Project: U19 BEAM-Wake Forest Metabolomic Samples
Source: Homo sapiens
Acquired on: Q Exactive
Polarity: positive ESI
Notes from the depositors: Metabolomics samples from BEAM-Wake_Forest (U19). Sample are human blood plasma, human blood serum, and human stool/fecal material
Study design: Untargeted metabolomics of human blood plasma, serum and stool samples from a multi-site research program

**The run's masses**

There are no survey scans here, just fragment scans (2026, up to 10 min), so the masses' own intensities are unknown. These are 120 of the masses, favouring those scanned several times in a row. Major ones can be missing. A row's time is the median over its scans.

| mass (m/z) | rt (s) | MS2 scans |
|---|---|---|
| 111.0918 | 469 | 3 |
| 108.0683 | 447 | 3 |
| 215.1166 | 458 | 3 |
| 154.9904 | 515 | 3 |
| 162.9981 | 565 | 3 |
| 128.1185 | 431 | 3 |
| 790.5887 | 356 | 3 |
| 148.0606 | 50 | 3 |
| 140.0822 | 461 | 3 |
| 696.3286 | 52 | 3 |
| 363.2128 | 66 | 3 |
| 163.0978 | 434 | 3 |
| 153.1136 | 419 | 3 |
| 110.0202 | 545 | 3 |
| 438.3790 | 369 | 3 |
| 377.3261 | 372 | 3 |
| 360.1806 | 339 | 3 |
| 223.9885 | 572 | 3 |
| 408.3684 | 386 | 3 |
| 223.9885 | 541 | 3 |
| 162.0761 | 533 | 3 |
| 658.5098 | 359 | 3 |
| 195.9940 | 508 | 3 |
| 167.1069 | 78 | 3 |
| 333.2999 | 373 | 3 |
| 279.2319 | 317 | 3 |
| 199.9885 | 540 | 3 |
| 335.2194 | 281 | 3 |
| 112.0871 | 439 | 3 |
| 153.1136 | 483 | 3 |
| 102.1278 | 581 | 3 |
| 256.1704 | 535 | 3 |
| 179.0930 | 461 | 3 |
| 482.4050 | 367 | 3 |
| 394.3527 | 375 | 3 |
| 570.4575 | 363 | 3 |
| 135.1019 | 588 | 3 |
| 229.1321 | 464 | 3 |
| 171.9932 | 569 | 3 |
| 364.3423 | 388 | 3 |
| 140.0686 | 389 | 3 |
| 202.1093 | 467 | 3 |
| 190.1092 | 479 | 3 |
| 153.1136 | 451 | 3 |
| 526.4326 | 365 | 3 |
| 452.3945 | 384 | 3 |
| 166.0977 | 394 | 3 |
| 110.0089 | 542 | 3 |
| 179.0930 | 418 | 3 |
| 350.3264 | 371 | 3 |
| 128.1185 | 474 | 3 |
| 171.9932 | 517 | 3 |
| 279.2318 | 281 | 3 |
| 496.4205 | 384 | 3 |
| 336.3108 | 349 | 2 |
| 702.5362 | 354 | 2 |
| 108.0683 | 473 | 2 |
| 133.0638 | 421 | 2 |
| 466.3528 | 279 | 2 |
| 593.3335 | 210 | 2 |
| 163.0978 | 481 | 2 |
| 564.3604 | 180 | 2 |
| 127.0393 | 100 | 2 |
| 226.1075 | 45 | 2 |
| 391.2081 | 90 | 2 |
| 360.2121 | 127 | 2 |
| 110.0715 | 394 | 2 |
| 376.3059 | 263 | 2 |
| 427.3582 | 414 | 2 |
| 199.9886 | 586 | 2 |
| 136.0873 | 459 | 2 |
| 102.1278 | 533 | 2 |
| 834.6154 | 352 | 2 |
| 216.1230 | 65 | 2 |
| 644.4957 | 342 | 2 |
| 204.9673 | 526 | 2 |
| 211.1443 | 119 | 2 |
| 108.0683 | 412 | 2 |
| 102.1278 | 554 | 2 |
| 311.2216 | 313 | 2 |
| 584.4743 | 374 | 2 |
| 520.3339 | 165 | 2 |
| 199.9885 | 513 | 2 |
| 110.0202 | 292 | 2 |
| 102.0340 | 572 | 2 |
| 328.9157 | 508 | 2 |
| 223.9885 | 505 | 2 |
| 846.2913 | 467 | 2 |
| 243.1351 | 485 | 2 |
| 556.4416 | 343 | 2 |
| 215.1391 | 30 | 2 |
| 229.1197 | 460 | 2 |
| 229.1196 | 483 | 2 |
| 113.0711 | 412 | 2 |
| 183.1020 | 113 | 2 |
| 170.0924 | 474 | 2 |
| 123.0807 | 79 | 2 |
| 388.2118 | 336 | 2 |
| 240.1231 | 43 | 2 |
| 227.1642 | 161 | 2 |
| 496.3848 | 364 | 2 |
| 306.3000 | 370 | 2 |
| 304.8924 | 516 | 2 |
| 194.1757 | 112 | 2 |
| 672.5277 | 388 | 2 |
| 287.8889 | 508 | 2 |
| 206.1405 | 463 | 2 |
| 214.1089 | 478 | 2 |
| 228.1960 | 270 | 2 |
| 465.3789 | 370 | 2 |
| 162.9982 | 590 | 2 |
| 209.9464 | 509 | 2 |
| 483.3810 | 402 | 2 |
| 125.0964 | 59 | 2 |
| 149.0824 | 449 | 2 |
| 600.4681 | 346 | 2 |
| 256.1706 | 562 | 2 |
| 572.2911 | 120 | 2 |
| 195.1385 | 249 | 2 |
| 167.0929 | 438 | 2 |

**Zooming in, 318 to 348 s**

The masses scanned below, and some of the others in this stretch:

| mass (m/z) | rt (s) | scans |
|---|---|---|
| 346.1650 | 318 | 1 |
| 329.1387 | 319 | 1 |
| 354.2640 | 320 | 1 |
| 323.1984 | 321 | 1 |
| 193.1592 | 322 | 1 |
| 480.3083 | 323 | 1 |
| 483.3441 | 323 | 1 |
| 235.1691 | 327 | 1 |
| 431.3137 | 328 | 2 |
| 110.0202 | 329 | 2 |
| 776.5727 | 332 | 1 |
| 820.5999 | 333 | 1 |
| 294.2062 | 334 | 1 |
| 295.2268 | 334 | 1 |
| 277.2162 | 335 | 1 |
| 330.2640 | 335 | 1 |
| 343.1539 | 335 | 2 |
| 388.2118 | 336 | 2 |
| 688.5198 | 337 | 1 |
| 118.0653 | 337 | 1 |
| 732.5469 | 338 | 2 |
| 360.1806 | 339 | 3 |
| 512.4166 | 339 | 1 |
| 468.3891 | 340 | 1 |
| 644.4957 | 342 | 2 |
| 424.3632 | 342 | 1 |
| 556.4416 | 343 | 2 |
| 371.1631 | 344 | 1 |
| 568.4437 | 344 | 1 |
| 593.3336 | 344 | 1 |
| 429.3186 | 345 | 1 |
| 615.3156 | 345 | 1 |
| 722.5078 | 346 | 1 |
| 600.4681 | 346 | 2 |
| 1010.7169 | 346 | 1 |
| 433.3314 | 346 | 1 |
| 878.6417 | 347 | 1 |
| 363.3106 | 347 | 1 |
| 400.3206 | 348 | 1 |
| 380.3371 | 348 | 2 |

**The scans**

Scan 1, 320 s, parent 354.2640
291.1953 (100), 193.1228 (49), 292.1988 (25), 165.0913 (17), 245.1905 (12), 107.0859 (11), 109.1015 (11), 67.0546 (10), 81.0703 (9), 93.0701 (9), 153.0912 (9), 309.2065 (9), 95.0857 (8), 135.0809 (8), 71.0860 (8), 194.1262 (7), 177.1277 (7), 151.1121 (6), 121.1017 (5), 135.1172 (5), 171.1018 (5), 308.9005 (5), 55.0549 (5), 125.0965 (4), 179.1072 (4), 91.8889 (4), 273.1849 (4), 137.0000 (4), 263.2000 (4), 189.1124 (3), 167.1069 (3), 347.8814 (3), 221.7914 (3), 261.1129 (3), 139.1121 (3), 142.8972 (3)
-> C20H36NO4+; most likely C20H32O4 as [M+NH4]+. No structure assigned. (p = 0.96). Class: Fatty Acyls.
Possible structures for C20H32O4 [M+NH4]+ (probability):
- 11% CCCCCc1ccc(C(=O)CCCCCCCC(=O)OCC)o1 (in silico)
- 89% not listed

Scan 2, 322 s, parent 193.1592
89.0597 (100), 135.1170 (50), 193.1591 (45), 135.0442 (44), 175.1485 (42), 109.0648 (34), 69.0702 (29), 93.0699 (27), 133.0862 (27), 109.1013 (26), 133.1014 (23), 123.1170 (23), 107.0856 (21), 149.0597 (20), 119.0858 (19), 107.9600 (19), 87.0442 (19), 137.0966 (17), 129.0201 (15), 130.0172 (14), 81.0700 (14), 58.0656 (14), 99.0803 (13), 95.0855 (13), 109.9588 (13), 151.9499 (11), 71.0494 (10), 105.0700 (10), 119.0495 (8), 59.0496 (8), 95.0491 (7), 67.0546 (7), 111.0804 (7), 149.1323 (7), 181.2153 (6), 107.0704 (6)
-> C13H21O+; most likely C13H20O as [M+H]+. No structure assigned. (p = 0.74).
Possible structures for C13H20O [M+H]+ (probability):
- 26% Ionone, CC(=O)C=CC1C(C)=CCCC1(C)C
- 4% pseudoionone, CC(=O)C=CC=C(C)CCC=C(C)C
- 70% not listed

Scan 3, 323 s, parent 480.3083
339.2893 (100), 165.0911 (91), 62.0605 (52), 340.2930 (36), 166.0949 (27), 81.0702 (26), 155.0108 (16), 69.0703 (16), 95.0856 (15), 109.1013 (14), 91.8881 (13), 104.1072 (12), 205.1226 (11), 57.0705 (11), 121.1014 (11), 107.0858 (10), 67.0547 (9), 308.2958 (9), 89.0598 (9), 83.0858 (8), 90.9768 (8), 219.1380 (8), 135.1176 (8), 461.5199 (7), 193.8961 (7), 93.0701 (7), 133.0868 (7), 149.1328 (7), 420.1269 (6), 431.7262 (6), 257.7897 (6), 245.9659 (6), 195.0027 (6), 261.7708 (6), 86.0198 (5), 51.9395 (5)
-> Fragments are those of a lysophosphatidylethanolamine. Mass fits LPE 18:1, C23H46NO7P, as [M+H]+. The chain is known only by its carbons and double bonds.

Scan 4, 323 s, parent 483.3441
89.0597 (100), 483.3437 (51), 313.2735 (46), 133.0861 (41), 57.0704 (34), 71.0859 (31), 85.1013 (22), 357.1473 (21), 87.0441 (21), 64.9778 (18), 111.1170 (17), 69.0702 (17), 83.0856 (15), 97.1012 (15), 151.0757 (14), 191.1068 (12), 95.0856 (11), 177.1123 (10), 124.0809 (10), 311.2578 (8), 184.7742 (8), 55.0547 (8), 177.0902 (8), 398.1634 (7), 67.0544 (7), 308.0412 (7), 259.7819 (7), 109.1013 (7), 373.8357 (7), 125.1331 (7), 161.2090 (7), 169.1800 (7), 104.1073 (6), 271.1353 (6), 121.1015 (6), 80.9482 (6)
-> Best ion formula, uncertain: C29H48NaO4+. This spectrum alone may not be enough to confirm it. (p = 0.56)

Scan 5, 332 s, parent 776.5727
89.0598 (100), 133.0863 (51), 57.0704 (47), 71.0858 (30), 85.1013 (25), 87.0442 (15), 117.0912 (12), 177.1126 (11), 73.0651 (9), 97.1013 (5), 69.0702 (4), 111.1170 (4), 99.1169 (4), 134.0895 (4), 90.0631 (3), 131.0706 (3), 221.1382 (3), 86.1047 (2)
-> C38H82NO14+; most likely C38H78O14 as [M+NH4]+. No structure assigned. (p = 0.93).
Possible structures for C38H78O14 [M+NH4]+ (probability):
- 47% CCCCCCCCCCCCOCCOCCOCCOCCOCCOCCOCCOCCOCCOCCOCCOCCOCCO
- 53% not listed

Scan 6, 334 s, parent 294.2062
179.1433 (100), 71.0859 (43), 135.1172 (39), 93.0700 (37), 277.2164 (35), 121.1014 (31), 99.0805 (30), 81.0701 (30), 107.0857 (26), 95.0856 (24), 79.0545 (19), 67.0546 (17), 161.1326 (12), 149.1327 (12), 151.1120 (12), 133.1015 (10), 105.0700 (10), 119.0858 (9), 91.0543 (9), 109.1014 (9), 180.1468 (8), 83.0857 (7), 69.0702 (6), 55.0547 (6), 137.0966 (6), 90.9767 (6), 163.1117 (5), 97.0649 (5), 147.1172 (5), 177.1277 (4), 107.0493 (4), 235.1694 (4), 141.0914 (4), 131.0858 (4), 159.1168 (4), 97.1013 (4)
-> C17H28NO3+; most likely C17H24O3 as [M+NH4]+. No structure assigned. (p = 0.90)

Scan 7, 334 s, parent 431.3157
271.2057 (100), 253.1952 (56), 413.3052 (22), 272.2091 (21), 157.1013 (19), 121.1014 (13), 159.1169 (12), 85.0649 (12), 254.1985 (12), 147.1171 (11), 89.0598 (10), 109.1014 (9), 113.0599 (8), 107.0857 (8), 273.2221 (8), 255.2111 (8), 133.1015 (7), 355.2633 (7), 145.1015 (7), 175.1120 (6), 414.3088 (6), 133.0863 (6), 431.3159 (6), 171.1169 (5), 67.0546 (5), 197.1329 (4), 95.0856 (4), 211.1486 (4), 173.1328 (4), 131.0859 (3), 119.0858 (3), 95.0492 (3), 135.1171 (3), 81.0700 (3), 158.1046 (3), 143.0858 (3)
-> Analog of diosgenin (CC1CCC2(OC1)OC1CC3C4CC=C5CC(O)CCC5(C)C4CCC3(C)C1C2C); mass difference +15.9949, +O. 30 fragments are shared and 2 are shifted. Ion C27H43O4+, neutral C27H42O4. Suggests an extra oxygen (hydroxylated or oxidized form). The scaffold is a hypothesis.

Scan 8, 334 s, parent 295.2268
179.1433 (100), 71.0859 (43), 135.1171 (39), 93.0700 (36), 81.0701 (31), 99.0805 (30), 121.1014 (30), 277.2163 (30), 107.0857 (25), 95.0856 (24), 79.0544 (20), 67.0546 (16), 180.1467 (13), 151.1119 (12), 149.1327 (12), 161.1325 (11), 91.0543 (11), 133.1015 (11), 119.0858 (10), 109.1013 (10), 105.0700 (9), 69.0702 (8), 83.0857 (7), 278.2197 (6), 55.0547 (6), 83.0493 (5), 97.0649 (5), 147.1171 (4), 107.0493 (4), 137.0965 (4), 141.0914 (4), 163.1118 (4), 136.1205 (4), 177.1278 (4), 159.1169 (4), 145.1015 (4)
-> C18H30O3, seen as [M+H]+: FA 18:3;O.

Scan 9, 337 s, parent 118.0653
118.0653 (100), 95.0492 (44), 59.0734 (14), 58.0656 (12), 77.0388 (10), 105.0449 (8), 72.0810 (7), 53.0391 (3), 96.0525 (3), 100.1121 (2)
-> Composition C8H8N+; not identified further.

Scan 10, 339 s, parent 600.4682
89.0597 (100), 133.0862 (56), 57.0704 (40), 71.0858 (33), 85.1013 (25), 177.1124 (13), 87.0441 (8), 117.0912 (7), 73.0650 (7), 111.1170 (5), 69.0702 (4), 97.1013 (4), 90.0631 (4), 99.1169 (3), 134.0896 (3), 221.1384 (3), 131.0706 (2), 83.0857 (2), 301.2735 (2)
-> Polidocanol, C30H62O10, [M+NH4]+, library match (level 2). SMILES CCCCCCCCCCCCOCCOCCOCCOCCOCCOCCOCCOCCOCCO Chain isomers are possible. Class: Organic oxygen compounds / Organooxygen compounds.

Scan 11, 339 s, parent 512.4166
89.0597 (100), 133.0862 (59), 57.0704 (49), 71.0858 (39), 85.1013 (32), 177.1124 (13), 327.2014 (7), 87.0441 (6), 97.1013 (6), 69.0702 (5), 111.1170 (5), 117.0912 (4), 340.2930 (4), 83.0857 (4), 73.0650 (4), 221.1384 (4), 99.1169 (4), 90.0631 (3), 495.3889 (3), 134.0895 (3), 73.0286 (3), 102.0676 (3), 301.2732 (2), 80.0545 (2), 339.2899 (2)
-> [M+NH4]+ of C26H54O8; a weak lead is Dodecylheptaglycol, CCCCCCCCCCCCOCCOCCOCCOCCOCCOCCOCCO or something close to it. (p = 0.54) Class: Organooxygen compounds.

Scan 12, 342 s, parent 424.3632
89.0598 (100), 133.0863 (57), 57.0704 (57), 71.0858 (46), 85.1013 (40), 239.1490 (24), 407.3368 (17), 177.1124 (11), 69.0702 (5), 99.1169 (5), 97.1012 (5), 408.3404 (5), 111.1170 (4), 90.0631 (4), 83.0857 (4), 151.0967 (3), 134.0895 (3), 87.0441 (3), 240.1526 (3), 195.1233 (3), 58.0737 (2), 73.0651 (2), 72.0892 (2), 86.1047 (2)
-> [M+NH4]+ of C22H46O6; a weak lead is Laureth-5, CCCCCCCCCCCCOCCOCCOCCOCCOCCO or something close to it. (p = 0.69) Class: Organooxygen compounds.

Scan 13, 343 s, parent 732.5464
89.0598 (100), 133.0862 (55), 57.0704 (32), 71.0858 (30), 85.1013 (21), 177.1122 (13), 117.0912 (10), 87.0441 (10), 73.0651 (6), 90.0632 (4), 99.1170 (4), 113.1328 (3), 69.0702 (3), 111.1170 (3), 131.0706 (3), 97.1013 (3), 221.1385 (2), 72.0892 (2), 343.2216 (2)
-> C36H78NO13+; most likely C36H74O13 as [M+NH4]+. No structure assigned. (p = 0.91). Class: Organooxygen compounds.
Possible structures for C36H74O13 [M+NH4]+ (probability):
- 46% CCCCCCCCCCCCOCCOCCOCCOCCOCCOCCOCCOCCOCCOCCOCCOCCO
- 54% not listed

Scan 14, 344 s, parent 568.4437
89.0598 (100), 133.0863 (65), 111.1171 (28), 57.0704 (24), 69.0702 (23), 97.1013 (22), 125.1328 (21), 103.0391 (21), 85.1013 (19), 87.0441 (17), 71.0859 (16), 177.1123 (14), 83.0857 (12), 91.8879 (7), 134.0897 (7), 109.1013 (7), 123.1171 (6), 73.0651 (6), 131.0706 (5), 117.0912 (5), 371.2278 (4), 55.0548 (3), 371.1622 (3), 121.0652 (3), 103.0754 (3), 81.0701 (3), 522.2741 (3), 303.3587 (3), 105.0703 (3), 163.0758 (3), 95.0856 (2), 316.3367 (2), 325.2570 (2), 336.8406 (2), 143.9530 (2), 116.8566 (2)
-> Best ion formula, uncertain: C29H62NO9+. (p = 0.68)

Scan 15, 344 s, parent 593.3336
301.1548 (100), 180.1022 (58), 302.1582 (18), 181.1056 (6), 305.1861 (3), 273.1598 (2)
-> Composition C33H45N4O6+; not identified further. (p = 1.00) Class: Tetrapyrroles and derivatives.

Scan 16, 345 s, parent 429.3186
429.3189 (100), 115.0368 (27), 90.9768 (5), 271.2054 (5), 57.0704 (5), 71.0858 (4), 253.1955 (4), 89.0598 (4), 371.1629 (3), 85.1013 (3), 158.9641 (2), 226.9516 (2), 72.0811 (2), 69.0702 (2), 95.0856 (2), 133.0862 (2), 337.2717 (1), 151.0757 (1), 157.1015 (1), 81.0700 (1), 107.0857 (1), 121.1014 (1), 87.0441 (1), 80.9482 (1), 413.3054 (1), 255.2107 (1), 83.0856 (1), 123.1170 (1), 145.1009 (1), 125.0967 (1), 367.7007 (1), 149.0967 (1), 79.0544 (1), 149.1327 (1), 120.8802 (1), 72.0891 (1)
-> Appears at about the same time as scan 12, and the two masses fit one molecule, C22H46O6, as [M+NH4]+ there and [M+Na]+ here. The ion is then C22H46NaO6+.

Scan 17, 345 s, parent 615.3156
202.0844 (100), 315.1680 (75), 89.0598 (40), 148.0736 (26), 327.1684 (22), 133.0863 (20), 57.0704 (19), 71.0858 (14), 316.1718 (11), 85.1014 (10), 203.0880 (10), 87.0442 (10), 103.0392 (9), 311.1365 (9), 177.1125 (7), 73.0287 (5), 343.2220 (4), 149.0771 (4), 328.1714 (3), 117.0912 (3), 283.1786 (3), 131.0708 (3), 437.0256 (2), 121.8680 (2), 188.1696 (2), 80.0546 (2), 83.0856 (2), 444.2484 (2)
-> C33H44N4NaO6+; most likely C33H44N4O6 as [M+Na]+. No structure assigned. (p = 0.71).
Possible structures for C33H44N4O6 [M+Na]+ (probability):
- 12% CCC1=C(C)C(Cc2[nH]c(Cc3[nH]c(CC4NC(=O)C(C)C4CC)c(C)c3CCC(=O)O)c(CCC(=O)O)c2C)=NC1=O
- 88% not listed

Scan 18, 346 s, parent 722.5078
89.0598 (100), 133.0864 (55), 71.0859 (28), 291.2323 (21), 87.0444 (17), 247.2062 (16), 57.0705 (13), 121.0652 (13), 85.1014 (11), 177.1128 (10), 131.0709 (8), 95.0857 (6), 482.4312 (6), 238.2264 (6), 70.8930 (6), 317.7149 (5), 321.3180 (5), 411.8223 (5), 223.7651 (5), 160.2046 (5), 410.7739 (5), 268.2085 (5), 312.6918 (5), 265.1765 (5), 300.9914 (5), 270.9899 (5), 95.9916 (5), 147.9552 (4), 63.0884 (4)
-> [M+NH4]+ of C37H68O12; a weak lead is CCCCCCCCCc1ccc(OCCOCCOCCOCCOCCOCCOCCOCCOCCOCCOCCO)cc1 or something close to it. (p = 0.52). Class: Phenol ethers.
Possible structures for C37H68O12 [M+NH4]+ (probability):
- 37% CCCCCCCCCc1ccc(OCCOCCOCCOCCOCCOCCOCCOCCOCCOCCOCCO)cc1
- 11% CCCCCCC(C)(C)c1ccc(OCCOCCOCCOCCOCCOCCOCCOCCOCCOCCOCCO)cc1
- 6% CCC(C)CCC(CC)c1ccc(OCCOCCOCCOCCOCCOCCOCCOCCOCCOCCOCCO)cc1
- 46% not listed

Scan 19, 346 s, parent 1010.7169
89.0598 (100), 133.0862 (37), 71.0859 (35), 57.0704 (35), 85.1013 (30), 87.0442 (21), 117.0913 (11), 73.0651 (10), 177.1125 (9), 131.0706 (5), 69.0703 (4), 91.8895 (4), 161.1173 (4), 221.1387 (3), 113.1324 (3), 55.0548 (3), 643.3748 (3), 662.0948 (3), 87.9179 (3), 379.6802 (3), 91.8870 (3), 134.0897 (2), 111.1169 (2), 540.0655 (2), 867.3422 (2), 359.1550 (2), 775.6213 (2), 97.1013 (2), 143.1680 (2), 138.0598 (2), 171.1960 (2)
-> C49H104NO19+; most likely C49H100O19 as [M+NH4]+. No structure assigned. (p = 0.82).
Possible structures for C49H100O19 [M+NH4]+ (probability):
- 18% CCCCCCCCCCCCCOCCOCCOCCOCCOCCOCCOCCOCCOCCOCCOCCOCCOCCOCCOCCOCCOCCOCCO
- 5% CC(C)CCCCCCCCCCOCCOCCOCCOCCOCCOCCOCCOCCOCCOCCOCCOCCOCCOCCOCCOCCOCCOCCO
- 77% not listed

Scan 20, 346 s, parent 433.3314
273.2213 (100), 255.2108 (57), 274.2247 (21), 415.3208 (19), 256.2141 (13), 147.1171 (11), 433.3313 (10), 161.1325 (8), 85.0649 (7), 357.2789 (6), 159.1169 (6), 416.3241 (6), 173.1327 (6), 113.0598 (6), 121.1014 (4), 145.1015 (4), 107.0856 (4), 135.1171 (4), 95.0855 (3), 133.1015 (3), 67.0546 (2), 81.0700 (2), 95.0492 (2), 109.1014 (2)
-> [M+H]+ of C27H44O4; a weak lead is Barbourgenin, CC1C2C(CC3C4CCC5CC(O)CCC5(C)C4CCC32C)OC12CCC(CO)CO2 or something close to it. (p = 0.50)

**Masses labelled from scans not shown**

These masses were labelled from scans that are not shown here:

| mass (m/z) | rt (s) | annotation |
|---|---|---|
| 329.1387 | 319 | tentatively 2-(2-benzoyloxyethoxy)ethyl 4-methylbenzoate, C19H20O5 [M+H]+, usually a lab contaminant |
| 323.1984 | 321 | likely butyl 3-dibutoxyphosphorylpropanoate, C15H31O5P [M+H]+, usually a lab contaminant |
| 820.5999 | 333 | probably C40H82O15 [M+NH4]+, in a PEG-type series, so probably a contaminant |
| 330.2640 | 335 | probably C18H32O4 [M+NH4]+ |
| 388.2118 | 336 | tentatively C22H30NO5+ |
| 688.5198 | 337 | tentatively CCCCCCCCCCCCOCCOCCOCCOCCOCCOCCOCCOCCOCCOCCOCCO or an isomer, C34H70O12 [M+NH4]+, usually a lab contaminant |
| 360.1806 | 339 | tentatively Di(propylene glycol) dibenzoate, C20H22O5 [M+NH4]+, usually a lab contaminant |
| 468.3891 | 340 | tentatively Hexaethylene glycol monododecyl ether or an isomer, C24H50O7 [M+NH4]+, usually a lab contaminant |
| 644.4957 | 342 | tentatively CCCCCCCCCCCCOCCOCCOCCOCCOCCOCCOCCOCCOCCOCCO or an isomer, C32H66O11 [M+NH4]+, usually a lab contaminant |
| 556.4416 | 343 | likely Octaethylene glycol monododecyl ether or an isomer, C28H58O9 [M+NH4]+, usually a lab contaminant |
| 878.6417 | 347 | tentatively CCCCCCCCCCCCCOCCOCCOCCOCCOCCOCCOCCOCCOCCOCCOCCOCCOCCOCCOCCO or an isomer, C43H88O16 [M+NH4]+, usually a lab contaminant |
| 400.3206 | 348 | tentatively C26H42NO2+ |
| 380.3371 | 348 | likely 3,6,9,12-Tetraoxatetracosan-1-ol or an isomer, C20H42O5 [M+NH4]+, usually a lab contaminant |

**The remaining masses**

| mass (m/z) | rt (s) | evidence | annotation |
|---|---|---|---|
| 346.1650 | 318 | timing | probably [M+NH4]+ of the molecule that gives 329.1387 (tentatively 2-(2-benzoyloxyethoxy)ethyl 4-methylbenzoate), usually a lab contaminant |
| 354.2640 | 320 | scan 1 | probably C20H32O4 [M+NH4]+ |
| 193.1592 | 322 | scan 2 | probably C13H20O [M+H]+ |
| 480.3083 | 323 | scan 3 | LPE 18:1, C23H46NO7P [M+H]+ |
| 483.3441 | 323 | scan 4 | tentatively C29H48NaO4+ |
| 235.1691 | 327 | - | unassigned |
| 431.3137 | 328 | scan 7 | C27H43O4+ |
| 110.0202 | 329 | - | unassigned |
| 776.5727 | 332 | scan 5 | probably C38H78O14 [M+NH4]+, in a PEG-type series, so probably a contaminant |
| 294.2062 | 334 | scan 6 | probably C17H24O3 [M+NH4]+ |
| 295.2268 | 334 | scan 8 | putatively FA 18:3;O, C18H30O3 [M+H]+ |
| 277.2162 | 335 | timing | probably [M+H-H2O]+ of the molecule that gives 295.2268 (putatively FA 18:3;O) |
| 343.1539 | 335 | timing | probably [M+H]+ of the molecule that gives 360.1806 (tentatively Di(propylene glycol) dibenzoate), usually a lab contaminant |
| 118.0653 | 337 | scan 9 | probably C8H8N+ |
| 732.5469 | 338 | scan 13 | probably C36H74O13 [M+NH4]+, in a PEG-type series, so probably a contaminant |
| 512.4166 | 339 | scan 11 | tentatively Dodecylheptaglycol or an isomer, C26H54O8 [M+NH4]+, usually a lab contaminant |
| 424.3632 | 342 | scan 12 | tentatively Laureth-5 or an isomer, C22H46O6 [M+NH4]+, usually a lab contaminant |
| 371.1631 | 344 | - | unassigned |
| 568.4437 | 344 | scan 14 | tentatively C29H62NO9+ |
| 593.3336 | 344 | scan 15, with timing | probably [M+H]+ of the molecule that gives 615.3156 (C33H44N4O6) |
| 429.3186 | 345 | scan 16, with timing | probably [M+Na]+ of the molecule that gives 424.3632 (tentatively Laureth-5 or an isomer), usually a lab contaminant |
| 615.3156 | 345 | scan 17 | probably C33H44N4O6 [M+Na]+ |
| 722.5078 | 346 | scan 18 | tentatively CCCCCCCCCc1ccc(OCCOCCOCCOCCOCCOCCOCCOCCOCCOCCOCCO)cc1 or an isomer, C37H68O12 [M+NH4]+, usually a lab contaminant |
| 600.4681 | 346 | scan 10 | putatively Polidocanol or an isomer, C30H62O10 [M+NH4]+, usually a lab contaminant |
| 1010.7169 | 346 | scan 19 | probably C49H100O19 [M+NH4]+ |
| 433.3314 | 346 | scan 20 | tentatively Barbourgenin or an isomer, C27H44O4 [M+H]+ |
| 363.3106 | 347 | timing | probably [M+H]+ of the molecule that gives 380.3371 (likely 3,6,9,12-Tetraoxatetracosan-1-ol or an isomer), usually a lab contaminant |

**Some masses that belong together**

- At 319 s, 2 masses probably come from one molecule, tentatively 2-(2-benzoyloxyethoxy)ethyl 4-methylbenzoate (C19H20O5), usually a lab contaminant: 329.1387 [M+H]+ and 346.1650 [M+NH4]+.
- At 334 s, 2 masses probably come from one molecule, putatively FA 18:3;O (C18H30O3): 295.2268 [M+H]+ and 277.2162 [M+H-H2O]+.
- At 339 s, 2 masses probably come from one molecule, tentatively Di(propylene glycol) dibenzoate (C20H22O5), usually a lab contaminant: 360.1806 [M+NH4]+ and 343.1539 [M+H]+.
- At 342 s, 2 masses probably come from one molecule, tentatively Laureth-5 or an isomer (C22H46O6), usually a lab contaminant: 424.3632 [M+NH4]+ and 429.3186 [M+Na]+.
- At 345 s, 2 masses probably come from one molecule, C33H44N4O6: 615.3156 [M+Na]+ and 593.3336 [M+H]+.
- At 348 s, 2 masses probably come from one molecule, likely 3,6,9,12-Tetraoxatetracosan-1-ol or an isomer (C20H42O5), usually a lab contaminant: 380.3371 [M+NH4]+ and 363.3106 [M+H]+.